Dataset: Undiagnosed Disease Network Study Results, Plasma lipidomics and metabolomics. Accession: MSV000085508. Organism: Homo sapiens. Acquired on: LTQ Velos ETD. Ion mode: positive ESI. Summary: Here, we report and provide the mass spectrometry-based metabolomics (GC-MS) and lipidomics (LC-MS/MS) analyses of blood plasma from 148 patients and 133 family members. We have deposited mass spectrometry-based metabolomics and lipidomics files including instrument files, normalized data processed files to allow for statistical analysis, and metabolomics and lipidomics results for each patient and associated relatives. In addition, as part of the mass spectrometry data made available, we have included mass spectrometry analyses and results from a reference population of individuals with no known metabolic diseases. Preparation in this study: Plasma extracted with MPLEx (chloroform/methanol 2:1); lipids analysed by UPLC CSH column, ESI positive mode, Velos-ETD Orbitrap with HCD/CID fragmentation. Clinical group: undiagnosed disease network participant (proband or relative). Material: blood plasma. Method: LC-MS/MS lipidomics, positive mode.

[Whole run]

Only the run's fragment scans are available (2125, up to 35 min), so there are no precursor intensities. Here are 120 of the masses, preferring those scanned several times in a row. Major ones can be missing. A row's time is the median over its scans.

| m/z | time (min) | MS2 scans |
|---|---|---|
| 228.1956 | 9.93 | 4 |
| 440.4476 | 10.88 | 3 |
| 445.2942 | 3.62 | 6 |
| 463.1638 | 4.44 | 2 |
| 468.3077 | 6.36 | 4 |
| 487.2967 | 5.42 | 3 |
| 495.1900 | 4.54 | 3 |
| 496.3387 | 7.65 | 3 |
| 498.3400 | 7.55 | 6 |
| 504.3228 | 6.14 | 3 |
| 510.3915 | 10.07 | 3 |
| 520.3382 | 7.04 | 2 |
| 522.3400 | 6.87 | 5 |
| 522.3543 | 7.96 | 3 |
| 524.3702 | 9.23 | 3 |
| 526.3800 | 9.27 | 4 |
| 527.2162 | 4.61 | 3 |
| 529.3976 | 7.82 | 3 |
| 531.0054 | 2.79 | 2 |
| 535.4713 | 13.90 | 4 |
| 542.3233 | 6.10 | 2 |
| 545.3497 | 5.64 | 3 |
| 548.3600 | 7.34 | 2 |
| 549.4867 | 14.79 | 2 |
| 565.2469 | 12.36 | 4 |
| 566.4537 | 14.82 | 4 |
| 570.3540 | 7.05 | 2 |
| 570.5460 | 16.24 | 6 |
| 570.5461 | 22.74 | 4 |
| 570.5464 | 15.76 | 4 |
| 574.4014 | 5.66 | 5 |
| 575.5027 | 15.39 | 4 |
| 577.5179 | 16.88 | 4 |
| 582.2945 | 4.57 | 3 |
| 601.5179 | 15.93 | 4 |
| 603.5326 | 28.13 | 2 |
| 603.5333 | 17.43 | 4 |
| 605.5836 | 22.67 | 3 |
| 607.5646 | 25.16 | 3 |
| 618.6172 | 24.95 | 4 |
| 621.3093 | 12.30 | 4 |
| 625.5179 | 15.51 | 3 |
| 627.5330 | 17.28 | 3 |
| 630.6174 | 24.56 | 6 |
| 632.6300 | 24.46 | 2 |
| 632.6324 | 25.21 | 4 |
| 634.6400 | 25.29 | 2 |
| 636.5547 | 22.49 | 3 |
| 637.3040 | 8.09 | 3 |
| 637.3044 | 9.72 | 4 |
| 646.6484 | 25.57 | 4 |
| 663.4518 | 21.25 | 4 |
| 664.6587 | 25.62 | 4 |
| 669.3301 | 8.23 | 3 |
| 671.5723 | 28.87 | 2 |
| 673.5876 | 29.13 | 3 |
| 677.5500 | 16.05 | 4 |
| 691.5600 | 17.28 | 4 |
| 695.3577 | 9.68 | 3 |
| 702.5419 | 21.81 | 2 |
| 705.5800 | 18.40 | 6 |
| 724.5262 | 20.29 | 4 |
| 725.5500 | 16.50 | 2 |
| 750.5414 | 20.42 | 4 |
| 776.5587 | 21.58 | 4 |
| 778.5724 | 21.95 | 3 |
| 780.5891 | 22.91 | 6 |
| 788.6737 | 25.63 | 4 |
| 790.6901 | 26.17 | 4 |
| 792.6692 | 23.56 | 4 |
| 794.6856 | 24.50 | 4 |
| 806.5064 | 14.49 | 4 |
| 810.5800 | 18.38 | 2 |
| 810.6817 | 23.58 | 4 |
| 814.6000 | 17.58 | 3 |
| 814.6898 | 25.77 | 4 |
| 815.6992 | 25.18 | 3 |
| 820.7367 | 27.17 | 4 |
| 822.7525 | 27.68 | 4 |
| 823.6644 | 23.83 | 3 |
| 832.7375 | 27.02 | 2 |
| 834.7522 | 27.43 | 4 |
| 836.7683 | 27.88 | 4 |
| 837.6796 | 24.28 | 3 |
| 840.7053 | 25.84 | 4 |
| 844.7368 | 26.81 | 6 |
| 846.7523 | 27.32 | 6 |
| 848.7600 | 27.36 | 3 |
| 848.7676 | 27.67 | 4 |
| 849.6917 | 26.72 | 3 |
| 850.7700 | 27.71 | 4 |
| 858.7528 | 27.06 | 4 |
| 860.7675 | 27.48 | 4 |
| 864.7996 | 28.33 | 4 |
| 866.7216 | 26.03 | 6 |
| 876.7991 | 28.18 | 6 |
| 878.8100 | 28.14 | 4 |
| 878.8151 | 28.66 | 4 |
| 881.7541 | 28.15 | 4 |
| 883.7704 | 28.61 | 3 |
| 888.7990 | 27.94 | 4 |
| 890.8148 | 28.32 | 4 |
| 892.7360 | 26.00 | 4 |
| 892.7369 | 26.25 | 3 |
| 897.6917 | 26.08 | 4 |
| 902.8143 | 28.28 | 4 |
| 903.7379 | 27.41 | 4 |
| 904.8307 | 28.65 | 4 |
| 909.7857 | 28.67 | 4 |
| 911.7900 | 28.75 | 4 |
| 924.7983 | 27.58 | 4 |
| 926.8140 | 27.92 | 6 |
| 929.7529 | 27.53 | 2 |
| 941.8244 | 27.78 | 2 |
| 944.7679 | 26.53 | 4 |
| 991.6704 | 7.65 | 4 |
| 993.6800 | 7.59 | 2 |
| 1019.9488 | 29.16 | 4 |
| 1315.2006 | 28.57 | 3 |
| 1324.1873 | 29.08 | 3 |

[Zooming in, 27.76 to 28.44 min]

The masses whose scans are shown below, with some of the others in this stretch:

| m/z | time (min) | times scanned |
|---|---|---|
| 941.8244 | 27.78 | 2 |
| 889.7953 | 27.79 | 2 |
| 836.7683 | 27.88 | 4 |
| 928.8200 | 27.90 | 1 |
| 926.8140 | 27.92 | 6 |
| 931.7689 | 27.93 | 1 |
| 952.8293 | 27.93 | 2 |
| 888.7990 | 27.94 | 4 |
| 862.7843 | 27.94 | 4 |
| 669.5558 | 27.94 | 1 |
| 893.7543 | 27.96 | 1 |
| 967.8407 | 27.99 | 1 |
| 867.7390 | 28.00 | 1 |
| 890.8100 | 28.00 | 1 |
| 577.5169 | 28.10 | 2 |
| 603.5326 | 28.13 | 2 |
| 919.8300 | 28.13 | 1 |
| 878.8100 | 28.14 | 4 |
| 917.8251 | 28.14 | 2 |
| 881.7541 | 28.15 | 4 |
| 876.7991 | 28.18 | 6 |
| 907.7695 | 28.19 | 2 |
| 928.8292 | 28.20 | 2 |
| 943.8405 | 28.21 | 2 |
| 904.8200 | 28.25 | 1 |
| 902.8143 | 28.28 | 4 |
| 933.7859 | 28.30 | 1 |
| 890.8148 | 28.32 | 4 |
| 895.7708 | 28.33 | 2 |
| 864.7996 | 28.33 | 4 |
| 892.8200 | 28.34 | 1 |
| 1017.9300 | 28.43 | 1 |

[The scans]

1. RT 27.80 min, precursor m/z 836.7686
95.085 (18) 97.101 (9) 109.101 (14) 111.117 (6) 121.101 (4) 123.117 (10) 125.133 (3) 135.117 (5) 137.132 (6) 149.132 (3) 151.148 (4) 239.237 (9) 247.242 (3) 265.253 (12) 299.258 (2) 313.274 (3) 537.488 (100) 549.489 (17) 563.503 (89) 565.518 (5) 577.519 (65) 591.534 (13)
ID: Lipid: TG 49:1 (C52H98O6, [M+NH4]+).
Peaks:
  95.085 = C7H11+
  97.101 = C7H13+
  109.101 = C8H13+
  111.117 = C8H15+
  123.117 = C9H15+
  135.117 = C10H15+
  137.132 = C10H17+
  239.237 = C16H31O+
  265.253 = C18H33O+
  537.488 = C34H65O4+
  549.489 = C35H65O4+
  563.503 = C36H67O4+
  565.518 = C36H69O4+
  577.519 = C37H69O4+
  591.534 = C38H71O4+

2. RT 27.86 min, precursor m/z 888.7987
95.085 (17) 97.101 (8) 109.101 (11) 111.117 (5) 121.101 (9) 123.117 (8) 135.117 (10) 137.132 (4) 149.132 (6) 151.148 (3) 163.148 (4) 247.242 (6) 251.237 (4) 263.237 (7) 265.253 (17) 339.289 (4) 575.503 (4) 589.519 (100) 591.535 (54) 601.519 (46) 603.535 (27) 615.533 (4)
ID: [M+NH4]+ of TG 53:3, C56H102O6 (rule-based lipid annotation).
Peaks:
  95.085 = C7H11+
  97.101 = C7H13+
  109.101 = C8H13+
  111.117 = C8H15+
  121.101 = C9H13+
  123.117 = C9H15+
  135.117 = C10H15+
  137.132 = C10H17+
  149.132 = C11H17+
  163.148 = C12H19+
  247.242 = C18H31+
  263.237 = C18H31O+
  265.253 = C18H33O+
  339.289 = C21H39O3+
  575.503 = C37H67O4+
  589.519 = C38H69O4+
  591.535 = C38H71O4+
  601.519 = C39H69O4+
  603.535 = C39H71O4+

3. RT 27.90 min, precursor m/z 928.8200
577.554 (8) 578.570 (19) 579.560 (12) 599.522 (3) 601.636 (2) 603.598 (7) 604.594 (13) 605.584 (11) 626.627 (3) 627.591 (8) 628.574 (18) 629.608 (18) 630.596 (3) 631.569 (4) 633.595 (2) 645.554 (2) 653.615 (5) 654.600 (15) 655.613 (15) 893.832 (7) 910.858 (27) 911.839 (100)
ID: Composition C59H108NO6+; not identified further. The selected precursor is its M+2 isotope peak.

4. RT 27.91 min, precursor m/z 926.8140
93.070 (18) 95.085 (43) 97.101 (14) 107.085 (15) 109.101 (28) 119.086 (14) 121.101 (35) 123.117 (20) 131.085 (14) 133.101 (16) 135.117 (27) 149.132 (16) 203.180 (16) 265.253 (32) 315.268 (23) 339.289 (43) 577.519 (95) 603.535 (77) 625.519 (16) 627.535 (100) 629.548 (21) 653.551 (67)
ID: triacylglycerol; TG 56:5; C59H104O6; [M+NH4]+.
Peaks:
  93.070 = C7H9+
  95.085 = C7H11+
  97.101 = C7H13+
  107.085 = C8H11+
  109.101 = C8H13+
  119.086 = C9H11+
  121.101 = C9H13+
  123.117 = C9H15+
  131.085 = C10H11+
  133.101 = C10H13+
  135.117 = C10H15+
  149.132 = C11H17+
  203.180 = C15H23+
  265.253 = C18H33O+
  315.268 = C22H35O+
  339.289 = C21H39O3+
  577.519 = C37H69O4+
  603.535 = C39H71O4+
  625.519 = C41H69O4+
  627.535 = C41H71O4+
  629.548 = C41H73O4+
  653.551 = C43H73O4+

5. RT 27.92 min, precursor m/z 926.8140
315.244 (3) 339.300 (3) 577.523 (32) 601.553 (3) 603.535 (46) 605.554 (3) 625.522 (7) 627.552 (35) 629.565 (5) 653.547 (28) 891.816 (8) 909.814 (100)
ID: Composition C59H108NO6+; not identified further.
Peaks:
  577.523 = C40H67NO+•
  603.535 = C39H71O4+
  909.814 = C59H107NO5+•

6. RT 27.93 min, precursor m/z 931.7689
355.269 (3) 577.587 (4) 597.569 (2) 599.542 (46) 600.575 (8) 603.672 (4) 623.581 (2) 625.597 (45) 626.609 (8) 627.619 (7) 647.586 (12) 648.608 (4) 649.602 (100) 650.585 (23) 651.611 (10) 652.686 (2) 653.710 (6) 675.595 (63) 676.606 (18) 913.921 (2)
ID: Comes out with scan 4, and together they fit one molecule, C59H104O6, as [M+NH4]+ there and [M+Na]+ here. The ion is then C59H104NaO6+.

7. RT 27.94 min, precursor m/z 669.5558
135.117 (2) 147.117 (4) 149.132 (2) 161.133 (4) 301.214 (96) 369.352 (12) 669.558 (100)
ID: A weak lead: CE 18:3, C45H74O2, [M+Na]+.
Peaks:
  161.133 = C12H17+
  301.214 = C18H30NaO2+
  369.352 = C27H45+
  669.558 = C45H74NaO2+ (precursor)

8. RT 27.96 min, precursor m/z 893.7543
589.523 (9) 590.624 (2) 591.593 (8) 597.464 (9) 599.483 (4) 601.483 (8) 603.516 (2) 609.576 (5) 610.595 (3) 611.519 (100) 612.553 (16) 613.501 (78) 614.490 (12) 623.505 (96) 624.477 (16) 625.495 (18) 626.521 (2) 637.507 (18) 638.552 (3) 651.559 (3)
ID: Comes out with scan 2, and together they fit one molecule, C56H102O6, as [M+NH4]+ there and [M+Na]+ here. So this ion is probably C56H102NaO6+.

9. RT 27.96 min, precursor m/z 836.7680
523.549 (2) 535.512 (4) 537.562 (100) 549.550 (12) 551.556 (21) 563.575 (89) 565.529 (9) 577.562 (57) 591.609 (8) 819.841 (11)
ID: C52H102NO6+; most likely C52H98O6 as [M+NH4]+. No structure assigned. Likely class: Glycerolipids. This scan alone may not settle the call.
Peaks:
  537.562 = C36H73O2+
  563.575 = C38H75O2+
  591.609 = C40H79O2+

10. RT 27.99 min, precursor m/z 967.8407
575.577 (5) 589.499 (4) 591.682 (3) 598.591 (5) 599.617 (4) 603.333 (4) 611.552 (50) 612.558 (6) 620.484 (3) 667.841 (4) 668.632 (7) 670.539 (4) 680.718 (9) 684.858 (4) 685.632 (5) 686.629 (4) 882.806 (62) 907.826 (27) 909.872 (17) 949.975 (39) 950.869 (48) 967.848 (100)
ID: Best ion formula, uncertain: C61H111N2O6+. Another ion of the same compound would help confirm this.

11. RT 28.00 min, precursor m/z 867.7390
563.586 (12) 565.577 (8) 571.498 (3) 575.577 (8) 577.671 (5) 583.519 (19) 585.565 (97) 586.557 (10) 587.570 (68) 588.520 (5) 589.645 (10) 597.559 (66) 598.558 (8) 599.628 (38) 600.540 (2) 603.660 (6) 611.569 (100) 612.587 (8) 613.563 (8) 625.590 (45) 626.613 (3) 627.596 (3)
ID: Best ion formula, uncertain: C54H100NaO6+. This scan alone may not settle the call.

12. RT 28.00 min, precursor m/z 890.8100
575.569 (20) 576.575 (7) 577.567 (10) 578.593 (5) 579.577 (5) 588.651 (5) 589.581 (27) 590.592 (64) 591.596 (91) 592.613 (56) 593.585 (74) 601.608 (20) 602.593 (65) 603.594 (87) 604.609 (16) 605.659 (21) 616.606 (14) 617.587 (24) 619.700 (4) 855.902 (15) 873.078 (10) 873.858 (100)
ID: Best ion formula, uncertain: C56H106NO6+. The selected precursor is its M+2 isotope peak.

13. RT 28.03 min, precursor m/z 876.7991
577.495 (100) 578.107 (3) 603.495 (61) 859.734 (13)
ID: Best ion formula, uncertain: C55H106NO6+. Much of the strong signal is not assigned to this ion.

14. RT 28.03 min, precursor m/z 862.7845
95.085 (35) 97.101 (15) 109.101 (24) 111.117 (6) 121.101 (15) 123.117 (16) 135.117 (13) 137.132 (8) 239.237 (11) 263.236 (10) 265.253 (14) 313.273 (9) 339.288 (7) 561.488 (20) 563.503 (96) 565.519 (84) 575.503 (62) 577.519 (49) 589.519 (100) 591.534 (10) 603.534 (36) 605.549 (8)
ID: triacylglycerol; TG 51:2; C54H100O6; [M+NH4]+.
Peaks:
  95.085 = C7H11+
  97.101 = C7H13+
  109.101 = C8H13+
  111.117 = C8H15+
  121.101 = C9H13+
  123.117 = C9H15+
  135.117 = C10H15+
  137.132 = C10H17+
  239.237 = C16H31O+
  263.236 = C18H31O+
  265.253 = C18H33O+
  313.273 = C19H37O3+
  339.288 = C21H39O3+
  561.488 = C36H65O4+
  563.503 = C36H67O4+
  565.519 = C36H69O4+
  575.503 = C37H67O4+
  577.519 = C37H69O4+
  589.519 = C38H69O4+
  591.534 = C38H71O4+
  603.534 = C39H71O4+
  605.549 = C39H73O4+

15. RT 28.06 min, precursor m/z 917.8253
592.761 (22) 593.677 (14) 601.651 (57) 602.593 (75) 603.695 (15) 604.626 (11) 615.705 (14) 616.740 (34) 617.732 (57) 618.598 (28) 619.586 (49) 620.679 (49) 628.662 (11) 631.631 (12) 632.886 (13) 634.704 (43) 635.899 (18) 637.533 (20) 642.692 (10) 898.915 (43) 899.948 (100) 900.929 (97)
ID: Best ion formula, uncertain: C57H109N2O6+. This scan alone may not settle the call.

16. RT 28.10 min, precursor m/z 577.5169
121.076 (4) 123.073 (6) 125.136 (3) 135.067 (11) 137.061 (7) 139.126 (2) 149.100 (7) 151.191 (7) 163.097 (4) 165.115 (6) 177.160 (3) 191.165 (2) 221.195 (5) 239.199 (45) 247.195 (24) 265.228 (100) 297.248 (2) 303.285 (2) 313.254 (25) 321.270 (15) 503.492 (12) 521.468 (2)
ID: Composition C37H69O4+; not identified further. This scan alone may not settle the call.

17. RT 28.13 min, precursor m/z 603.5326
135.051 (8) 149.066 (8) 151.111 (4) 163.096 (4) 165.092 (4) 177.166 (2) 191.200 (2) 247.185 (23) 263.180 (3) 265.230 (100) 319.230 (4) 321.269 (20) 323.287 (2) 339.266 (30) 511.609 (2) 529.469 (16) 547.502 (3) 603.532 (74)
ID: Composition C39H71O4+; not identified further. This scan alone may not settle the call. Much of the strong signal is not assigned to this ion.

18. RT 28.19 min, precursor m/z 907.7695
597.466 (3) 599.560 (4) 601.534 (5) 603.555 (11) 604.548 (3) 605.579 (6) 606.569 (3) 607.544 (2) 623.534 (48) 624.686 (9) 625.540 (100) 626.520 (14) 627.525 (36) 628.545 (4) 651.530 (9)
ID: Best ion formula, uncertain: C57H104NaO6+.
Peaks:
  599.560 = C37H75O5+
  601.534 = C41H70NaO+
  603.555 = C36H75O6+
  651.530 = C41H72NaO4+

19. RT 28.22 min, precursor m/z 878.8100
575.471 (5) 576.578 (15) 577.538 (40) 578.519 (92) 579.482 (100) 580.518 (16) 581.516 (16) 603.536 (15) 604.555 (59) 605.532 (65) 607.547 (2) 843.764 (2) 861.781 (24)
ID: Best ion formula, uncertain: C55H106NO6+. The selected precursor is its M+2 isotope peak.

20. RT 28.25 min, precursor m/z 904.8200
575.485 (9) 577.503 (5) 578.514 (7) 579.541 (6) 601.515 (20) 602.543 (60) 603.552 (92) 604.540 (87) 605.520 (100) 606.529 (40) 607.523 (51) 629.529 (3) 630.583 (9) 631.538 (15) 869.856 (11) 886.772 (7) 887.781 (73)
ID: Best ion formula, uncertain: C57H108NO6+. The selected precursor is its M+2 isotope peak.

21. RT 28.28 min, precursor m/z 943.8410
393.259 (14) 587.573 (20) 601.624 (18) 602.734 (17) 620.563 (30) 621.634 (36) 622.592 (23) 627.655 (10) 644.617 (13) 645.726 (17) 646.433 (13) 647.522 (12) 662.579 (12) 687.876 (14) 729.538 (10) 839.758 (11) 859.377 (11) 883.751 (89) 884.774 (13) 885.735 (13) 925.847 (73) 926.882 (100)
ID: Best ion formula, uncertain: C59H111N2O6+. Another ion of the same compound would help confirm this.

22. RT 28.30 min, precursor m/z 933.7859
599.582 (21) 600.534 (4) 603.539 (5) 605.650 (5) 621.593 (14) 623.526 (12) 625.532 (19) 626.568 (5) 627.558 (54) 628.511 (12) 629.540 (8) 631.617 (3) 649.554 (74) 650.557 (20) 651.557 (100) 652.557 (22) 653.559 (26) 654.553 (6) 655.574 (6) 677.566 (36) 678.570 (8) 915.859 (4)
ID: Best ion formula, uncertain: C59H106NaO6+.
Peaks:
  621.593 = C42H78NaO+
  623.526 = C38H71O6+
  627.558 = C38H75O6+
  651.557 = C40H75O6+
  677.566 = C40H78NaO6+

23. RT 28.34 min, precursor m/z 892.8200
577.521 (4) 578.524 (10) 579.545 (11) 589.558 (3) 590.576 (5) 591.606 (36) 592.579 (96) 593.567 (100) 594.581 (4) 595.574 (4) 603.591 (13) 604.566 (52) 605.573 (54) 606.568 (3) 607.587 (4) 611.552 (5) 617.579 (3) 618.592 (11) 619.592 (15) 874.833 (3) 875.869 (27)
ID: Best ion formula, uncertain: C56H108NO6+. The selected precursor is its M+2 isotope peak.

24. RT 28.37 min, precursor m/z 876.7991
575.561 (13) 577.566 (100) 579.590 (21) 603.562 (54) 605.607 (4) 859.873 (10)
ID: Composition C55H106NO6+; not identified further. This scan alone may not settle the call.

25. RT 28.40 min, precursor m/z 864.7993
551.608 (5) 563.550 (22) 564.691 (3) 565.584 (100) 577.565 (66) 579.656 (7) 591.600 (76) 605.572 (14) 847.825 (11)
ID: Composition C54H106NO6+; not identified further. This scan alone may not settle the call.

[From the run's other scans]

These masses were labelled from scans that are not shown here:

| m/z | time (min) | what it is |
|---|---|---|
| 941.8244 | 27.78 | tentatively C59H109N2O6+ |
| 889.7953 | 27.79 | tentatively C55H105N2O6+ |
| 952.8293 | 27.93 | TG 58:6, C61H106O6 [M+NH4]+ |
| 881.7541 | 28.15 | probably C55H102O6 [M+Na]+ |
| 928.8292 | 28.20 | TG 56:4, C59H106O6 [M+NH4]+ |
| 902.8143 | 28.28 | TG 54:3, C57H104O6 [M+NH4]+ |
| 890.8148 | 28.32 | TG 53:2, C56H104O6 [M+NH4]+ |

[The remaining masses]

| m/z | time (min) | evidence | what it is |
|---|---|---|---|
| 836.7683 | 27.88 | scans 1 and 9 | TG 49:1, C52H98O6 [M+NH4]+ |
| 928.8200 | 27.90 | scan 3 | perhaps an isotope peak of C59H108NO6+ |
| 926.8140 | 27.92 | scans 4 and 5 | TG 56:5, C59H104O6 [M+NH4]+ |
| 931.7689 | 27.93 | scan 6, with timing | probably [M+Na]+ of the molecule that gives 926.8140 (TG 56:5) |
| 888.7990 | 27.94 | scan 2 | TG 53:3, C56H102O6 [M+NH4]+ |
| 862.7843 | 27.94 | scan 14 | TG 51:2, C54H100O6 [M+NH4]+ |
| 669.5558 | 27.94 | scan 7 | tentatively CE 18:3, C45H74O2 [M+Na]+ |
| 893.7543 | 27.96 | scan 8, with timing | probably [M+Na]+ of the molecule that gives 888.7990 (TG 53:3) |
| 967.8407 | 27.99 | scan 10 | tentatively C61H111N2O6+ |
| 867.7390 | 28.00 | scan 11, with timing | probably [M+Na]+ of the molecule that gives 862.7843 (TG 51:2) |
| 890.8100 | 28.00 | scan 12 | perhaps an isotope peak of C56H106NO6+ |
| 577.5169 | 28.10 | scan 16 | probably C37H69O4+ |
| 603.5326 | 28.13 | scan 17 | probably C39H71O4+ (the spectrum may be mixed) |
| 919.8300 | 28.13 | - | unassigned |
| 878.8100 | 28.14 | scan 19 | perhaps an isotope peak of C55H106NO6+ |
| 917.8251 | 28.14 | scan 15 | tentatively C57H109N2O6+ |
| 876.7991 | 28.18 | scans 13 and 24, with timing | probably [M+NH4]+ of the molecule that gives 881.7541 (C55H102O6) |
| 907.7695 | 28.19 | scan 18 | tentatively C57H104NaO6+ |
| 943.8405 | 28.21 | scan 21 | tentatively C59H111N2O6+ |
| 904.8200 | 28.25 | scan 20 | perhaps an isotope peak of C57H108NO6+ |
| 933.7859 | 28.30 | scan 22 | tentatively C59H106NaO6+ |
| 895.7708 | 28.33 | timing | probably [M+Na]+ of the molecule that gives 890.8148 (TG 53:2) |
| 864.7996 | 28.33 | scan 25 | probably C54H106NO6+ |
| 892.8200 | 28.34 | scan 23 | perhaps an isotope peak of C56H108NO6+ |
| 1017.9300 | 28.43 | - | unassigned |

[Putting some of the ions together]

- At 27.92 min, 2 masses probably come from one molecule, TG 56:5 (C59H104O6): 926.8140 [M+NH4]+ and 931.7689 [M+Na]+.
- At 27.94 min, 2 masses probably come from one molecule, TG 53:3 (C56H102O6): 888.7990 [M+NH4]+ and 893.7543 [M+Na]+.
- At 27.94 min, 2 masses probably come from one molecule, TG 51:2 (C54H100O6): 862.7843 [M+NH4]+ and 867.7390 [M+Na]+.
- At 28.15 min, 2 masses probably come from one molecule, C55H102O6: 881.7541 [M+Na]+ and 876.7991 [M+NH4]+.
- At 28.32 min, 2 masses probably come from one molecule, TG 53:2 (C56H104O6): 890.8148 [M+NH4]+ and 895.7708 [M+Na]+.